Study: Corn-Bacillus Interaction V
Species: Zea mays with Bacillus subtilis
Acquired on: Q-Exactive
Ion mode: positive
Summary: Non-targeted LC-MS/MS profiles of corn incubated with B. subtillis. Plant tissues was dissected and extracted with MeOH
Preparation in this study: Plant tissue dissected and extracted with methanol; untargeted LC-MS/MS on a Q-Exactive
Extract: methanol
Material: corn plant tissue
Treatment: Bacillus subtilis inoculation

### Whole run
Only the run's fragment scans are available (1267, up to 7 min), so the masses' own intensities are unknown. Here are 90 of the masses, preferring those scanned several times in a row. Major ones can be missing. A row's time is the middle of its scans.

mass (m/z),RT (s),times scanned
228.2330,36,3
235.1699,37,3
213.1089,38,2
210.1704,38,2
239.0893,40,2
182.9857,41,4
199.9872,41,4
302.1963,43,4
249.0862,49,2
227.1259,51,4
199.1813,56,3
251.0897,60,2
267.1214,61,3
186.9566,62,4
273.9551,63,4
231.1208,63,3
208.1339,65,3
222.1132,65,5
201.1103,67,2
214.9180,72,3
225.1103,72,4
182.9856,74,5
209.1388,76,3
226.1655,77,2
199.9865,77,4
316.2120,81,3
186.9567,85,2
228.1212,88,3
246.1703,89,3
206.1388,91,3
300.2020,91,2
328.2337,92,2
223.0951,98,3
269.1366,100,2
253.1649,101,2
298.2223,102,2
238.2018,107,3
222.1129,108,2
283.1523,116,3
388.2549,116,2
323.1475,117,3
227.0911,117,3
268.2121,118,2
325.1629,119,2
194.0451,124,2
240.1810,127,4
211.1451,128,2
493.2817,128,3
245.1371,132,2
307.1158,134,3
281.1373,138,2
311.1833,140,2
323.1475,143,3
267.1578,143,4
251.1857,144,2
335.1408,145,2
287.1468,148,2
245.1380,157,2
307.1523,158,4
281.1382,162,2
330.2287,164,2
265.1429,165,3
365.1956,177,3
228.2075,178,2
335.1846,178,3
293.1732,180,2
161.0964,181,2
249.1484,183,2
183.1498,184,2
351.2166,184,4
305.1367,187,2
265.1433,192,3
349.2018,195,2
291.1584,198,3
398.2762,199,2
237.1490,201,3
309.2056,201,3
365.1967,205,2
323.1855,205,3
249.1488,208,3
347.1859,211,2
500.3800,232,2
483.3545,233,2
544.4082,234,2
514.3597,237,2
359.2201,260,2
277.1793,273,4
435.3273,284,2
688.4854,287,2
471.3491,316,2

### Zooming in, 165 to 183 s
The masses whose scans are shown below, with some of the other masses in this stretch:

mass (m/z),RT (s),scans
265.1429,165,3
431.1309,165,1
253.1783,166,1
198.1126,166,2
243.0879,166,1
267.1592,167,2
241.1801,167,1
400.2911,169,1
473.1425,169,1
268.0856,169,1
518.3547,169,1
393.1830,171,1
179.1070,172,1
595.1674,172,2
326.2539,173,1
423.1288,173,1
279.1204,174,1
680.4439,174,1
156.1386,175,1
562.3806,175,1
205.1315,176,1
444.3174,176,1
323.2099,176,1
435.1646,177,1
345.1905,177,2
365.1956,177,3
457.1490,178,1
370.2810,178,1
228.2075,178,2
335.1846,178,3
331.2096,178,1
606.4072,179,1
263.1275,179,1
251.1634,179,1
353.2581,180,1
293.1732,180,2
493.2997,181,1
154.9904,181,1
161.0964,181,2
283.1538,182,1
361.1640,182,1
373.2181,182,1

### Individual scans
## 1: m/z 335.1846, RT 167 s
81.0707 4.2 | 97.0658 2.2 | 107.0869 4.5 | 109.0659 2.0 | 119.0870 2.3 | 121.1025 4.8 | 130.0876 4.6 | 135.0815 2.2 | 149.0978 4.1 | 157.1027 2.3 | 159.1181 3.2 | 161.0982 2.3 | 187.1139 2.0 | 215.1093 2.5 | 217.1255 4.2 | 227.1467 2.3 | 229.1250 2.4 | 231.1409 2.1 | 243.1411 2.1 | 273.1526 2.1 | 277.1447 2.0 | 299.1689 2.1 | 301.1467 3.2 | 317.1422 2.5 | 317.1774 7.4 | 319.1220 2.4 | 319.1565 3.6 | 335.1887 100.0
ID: By mass alone: 81.0707 C6H9+.

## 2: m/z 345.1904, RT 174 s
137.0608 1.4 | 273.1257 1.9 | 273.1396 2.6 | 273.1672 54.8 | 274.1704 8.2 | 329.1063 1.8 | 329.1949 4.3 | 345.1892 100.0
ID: C15H30NaO7+; most likely C15H30O7 as [M+Na]+. No structure assigned.
Candidates for C15H30O7 [M+Na]+, with the chance of each: 48% CCCCOCCOCCOCCOCCOCCC(=O)O; 8% CC(O)COC(C)COC(C)COC(C)COCCC(=O)O; 44% something else
Annotated peaks: 273.1672 C12H26NaO5+ loss of C3H4O2; 345.1892 precursor

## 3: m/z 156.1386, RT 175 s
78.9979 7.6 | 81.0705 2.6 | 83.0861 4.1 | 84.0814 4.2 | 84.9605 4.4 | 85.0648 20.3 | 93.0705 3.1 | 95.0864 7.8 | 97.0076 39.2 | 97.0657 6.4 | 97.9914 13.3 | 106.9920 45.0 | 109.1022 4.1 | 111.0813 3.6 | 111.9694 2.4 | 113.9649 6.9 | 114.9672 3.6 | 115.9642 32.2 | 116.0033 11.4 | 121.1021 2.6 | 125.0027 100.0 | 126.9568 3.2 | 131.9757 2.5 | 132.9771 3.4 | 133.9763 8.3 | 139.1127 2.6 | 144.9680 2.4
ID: Tentative composition C9H18NO+. Possibly formed in the source. Much of the strong signal is not assigned to this ion.

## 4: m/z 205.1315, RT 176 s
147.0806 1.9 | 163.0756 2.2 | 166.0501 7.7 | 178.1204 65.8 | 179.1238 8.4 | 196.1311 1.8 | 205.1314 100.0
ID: Tentative composition C10H18N2NaO+.
Annotated peaks: 178.1204 C9H17NNaO+ loss of HCN; 205.1314 precursor

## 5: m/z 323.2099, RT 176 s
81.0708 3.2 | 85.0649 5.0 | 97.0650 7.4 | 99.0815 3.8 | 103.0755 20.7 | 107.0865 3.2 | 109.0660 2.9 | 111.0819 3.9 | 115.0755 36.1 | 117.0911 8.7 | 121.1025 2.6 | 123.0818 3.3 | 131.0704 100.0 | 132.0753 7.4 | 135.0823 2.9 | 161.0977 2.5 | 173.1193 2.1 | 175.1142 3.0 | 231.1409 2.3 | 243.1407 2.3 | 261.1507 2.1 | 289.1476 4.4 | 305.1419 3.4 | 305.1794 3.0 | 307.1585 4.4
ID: By mass alone: 131.0704 C6H11O3+, 117.0911 C6H13O2+, 115.0755 C6H11O2+, 103.0755 C5H11O2+, 97.0650 C6H9O+.

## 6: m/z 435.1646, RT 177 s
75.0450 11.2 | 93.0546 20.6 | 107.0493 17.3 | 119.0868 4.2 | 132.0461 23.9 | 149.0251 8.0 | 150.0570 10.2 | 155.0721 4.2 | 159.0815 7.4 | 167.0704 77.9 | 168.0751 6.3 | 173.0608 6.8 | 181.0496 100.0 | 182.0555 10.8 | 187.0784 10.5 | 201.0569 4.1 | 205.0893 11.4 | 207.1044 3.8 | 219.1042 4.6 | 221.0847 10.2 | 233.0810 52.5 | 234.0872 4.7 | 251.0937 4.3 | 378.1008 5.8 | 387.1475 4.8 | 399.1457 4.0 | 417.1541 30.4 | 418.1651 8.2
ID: C22H27O9+; most likely C22H26O9 as [M+H]+. No structure assigned.
Candidates for C22H26O9 [M+H]+, with the chance of each: 50% Ciwujiatone, COc1cc(C(=O)C2COC(c3cc(OC)c(O)c(OC)c3)C2CO)cc(OC)c1O; 50% something else
Annotated peaks: 75.0450 C3H7O2+; 93.0546 C3H9O3+; 107.0493 C7H7O+; 159.0815 C11H11O+; 167.0704 C9H11O3+; 173.0608 C11H9O2+; 181.0496 C9H9O4+; 233.0810 C13H13O4+; 399.1457 C22H23O7+ loss of 2 H2O; 417.1541 C22H25O8+ loss of H2O

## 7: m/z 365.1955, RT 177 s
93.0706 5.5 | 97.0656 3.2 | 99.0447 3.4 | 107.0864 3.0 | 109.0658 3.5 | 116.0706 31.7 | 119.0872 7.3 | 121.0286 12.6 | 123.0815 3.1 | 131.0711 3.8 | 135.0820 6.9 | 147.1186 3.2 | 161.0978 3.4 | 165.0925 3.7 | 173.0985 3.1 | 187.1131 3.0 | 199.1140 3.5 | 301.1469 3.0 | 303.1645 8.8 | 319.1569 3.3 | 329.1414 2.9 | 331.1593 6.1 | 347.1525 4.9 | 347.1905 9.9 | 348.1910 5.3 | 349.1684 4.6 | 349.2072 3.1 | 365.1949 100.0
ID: The ion is C20H29O6+. This scan alone may not settle the call.

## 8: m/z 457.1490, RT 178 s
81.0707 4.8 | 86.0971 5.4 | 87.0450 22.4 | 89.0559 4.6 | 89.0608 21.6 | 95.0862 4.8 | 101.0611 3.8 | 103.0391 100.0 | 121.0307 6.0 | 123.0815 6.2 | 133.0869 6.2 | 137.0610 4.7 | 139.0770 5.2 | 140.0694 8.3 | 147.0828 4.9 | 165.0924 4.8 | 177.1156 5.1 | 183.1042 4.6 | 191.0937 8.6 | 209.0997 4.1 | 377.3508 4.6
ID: C22H26NaO9+; most likely C22H26O9 as [M+Na]+. No structure assigned. This scan alone may not settle the call.
Candidates for C22H26O9 [M+Na]+, with the chance of each: 10% COc1cc(C(=O)C(CO)Oc2c(OC)cc(C=CCO)cc2OC)cc(OC)c1O (in silico); 4% COc1cc(C(O)C(CO)Oc2c(OC)cc(C=CCO)cc2OC)cc2c1OCO2 (in silico); 86% something else
Annotated peaks: 81.0707 C6H9+; 87.0450 C4H7O2+; 95.0862 C7H11+; 103.0391 C4H7O3+; 123.0815 C8H11O+; 133.0869 C6H13O3+

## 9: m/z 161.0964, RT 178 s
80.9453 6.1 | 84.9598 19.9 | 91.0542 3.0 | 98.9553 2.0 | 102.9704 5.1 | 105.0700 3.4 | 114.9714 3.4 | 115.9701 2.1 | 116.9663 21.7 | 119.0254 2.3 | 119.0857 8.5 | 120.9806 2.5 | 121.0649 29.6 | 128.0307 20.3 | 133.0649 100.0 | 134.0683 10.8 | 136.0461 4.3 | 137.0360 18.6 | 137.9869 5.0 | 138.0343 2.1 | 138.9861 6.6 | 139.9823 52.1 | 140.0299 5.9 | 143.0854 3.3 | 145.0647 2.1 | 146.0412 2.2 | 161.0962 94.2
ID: The ion is C11H13O+. Another ion of the same compound would help confirm this.

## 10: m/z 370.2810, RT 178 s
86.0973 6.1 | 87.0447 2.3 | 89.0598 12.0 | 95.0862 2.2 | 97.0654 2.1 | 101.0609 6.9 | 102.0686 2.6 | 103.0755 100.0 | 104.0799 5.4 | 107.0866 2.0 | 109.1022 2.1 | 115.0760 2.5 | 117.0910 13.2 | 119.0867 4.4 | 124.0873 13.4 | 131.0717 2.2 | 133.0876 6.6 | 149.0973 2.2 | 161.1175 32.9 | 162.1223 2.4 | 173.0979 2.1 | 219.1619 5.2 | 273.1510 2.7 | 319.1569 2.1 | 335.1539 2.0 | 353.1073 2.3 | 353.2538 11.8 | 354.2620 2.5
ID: C17H40NO7+; most likely C17H36O7 as [M+NH4]+. No structure assigned. Likely class: Organooxygen compounds. This scan alone may not settle the call.
Annotated peaks: 89.0598 C4H9O2+; 103.0755 C5H11O2+; 117.0910 C6H13O2+; 161.1175 C8H17O3+; 353.2538 C17H37O7+ loss of NH3

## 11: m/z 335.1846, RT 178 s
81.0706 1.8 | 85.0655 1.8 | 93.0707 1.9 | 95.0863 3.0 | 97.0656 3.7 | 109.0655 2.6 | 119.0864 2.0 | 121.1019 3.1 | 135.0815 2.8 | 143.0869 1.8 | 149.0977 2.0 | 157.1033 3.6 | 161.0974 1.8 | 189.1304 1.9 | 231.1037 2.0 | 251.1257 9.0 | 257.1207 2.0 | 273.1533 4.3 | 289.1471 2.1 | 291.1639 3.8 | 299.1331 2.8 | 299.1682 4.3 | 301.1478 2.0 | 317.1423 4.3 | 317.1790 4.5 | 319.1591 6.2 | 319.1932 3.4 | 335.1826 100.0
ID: By mass alone: 121.1019 C9H13+, 109.0655 C7H9O+, 97.0656 C6H9O+, 95.0863 C7H11+, 93.0707 C7H9+, 85.0655 C5H9O+, 81.0706 C6H9+.

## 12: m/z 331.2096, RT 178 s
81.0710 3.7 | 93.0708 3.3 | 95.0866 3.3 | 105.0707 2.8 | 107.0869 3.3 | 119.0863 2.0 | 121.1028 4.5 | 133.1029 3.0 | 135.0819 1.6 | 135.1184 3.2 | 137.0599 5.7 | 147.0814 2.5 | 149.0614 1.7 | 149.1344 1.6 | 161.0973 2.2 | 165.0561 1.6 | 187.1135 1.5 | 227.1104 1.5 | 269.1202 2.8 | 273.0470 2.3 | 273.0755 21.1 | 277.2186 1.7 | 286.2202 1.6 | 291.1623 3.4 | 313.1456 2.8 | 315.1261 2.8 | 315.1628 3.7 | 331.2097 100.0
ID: Tentative composition C15H32NaO6+. Another ion of the same compound would help confirm this.

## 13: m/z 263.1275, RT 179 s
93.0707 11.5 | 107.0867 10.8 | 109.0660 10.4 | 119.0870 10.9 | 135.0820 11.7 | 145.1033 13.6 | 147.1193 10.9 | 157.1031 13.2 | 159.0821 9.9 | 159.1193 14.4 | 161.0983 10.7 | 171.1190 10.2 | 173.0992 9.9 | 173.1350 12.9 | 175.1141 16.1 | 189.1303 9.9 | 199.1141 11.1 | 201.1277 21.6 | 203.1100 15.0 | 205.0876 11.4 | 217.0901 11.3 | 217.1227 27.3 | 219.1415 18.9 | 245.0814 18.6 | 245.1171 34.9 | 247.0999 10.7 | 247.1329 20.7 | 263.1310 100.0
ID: Neutral losses: H2O to 245.1171, CH2O2 to 217.1227. Ranked ion formulas (unconfirmed): C15H19O4+, score 0.66. If C15H19O4+: assigned ions: 245.1171 C15H17O3+, 217.1227 C14H17O2+, 201.1277 C14H17O+, 93.0707 C7H9+. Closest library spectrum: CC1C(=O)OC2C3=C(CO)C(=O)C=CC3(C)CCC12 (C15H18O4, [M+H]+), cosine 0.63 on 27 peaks; too weak to name it.

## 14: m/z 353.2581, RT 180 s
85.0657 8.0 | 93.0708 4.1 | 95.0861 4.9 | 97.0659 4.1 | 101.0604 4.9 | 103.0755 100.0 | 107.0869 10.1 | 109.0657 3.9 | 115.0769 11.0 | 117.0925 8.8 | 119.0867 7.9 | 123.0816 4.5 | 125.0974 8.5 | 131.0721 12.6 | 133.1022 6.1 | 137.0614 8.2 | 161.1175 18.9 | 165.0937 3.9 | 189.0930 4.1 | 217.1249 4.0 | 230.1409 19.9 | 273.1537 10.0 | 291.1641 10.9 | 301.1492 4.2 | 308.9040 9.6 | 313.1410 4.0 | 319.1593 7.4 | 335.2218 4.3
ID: By mass alone: 161.1175 C8H17O3+, 103.0755 C5H11O2+.

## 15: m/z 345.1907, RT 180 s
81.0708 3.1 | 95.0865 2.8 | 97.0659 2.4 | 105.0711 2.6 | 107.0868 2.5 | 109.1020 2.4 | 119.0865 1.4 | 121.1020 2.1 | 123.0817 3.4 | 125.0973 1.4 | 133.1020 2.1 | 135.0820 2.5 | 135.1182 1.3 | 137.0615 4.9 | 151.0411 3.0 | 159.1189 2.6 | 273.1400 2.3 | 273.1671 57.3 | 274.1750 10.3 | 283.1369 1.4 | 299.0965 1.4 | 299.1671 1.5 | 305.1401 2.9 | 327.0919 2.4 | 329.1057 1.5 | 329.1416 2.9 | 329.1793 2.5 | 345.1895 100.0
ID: C15H30NaO7+; most likely C15H30O7 as [M+Na]+. No structure assigned. This scan alone may not settle the call.
Candidates for C15H30O7 [M+Na]+, with the chance of each: 35% CCCCOCCOCCOCCOCCOCCC(=O)O; 6% CC(O)COC(C)COC(C)COC(C)COCCC(=O)O; 59% something else
Annotated peaks: 81.0708 C6H9+; 95.0865 C7H11+; 97.0659 C6H9O+; 109.1020 C8H13+; 273.1671 C12H26NaO5+ loss of C3H4O2; 345.1895 precursor

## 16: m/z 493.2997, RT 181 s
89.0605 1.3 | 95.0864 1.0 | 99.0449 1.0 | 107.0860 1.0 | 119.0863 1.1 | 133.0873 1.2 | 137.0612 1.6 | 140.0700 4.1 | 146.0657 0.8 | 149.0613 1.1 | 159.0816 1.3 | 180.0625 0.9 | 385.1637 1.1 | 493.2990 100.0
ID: Tentative composition C22H46NaO10+. Another ion of the same compound would help confirm this.

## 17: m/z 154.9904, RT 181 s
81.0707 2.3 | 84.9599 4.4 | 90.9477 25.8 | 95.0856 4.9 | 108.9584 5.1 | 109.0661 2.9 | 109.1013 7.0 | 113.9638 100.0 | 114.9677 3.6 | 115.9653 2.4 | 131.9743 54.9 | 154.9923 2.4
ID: Reads as iron adduct ion (FeC4H7N2O+).

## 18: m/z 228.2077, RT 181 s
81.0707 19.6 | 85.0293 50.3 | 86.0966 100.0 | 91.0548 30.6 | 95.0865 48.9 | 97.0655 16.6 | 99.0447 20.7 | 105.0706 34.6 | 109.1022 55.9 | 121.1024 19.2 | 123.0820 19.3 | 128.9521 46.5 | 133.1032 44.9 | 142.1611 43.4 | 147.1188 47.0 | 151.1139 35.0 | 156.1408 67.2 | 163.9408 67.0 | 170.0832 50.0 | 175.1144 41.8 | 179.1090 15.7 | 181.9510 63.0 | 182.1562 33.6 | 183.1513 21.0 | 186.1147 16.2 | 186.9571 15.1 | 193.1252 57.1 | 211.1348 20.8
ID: Tentative composition C12H26N3O+. This scan alone may not settle the call.

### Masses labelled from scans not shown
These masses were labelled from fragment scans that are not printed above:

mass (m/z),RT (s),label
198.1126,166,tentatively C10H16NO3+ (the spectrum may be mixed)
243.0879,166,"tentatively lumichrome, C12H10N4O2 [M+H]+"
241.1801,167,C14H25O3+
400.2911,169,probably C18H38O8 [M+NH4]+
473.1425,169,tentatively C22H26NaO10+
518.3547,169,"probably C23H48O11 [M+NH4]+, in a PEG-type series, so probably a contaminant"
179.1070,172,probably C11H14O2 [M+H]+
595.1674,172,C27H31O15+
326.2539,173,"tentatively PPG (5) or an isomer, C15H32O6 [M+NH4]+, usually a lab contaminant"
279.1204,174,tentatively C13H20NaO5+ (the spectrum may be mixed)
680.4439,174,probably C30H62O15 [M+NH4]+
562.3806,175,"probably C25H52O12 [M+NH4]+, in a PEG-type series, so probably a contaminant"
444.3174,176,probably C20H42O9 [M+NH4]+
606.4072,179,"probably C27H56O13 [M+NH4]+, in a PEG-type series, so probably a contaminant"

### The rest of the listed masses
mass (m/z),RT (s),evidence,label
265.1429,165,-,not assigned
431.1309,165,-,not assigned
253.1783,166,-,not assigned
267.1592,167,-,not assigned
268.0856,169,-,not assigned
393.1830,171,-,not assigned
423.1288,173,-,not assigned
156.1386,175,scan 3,tentatively C9H18NO+ (the spectrum may be mixed)
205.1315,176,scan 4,tentatively C10H18N2NaO+
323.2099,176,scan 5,not assigned
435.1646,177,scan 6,probably C22H26O9 [M+H]+
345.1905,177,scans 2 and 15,probably C15H30O7 [M+Na]+
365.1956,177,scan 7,probably C20H29O6+
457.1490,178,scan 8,probably C22H26O9 [M+Na]+
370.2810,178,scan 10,"probably C17H36O7 [M+NH4]+, in a PEG-type series, so probably a contaminant"
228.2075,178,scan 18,tentatively C12H26N3O+
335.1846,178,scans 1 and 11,not assigned
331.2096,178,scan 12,tentatively C15H32NaO6+
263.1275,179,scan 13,not assigned
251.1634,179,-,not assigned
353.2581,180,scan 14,not assigned
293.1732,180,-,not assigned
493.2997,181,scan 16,tentatively C22H46NaO10+
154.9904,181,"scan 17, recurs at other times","probably an iron adduct ion (perhaps background, or a peak's tail)"
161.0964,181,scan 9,probably C11H13O+
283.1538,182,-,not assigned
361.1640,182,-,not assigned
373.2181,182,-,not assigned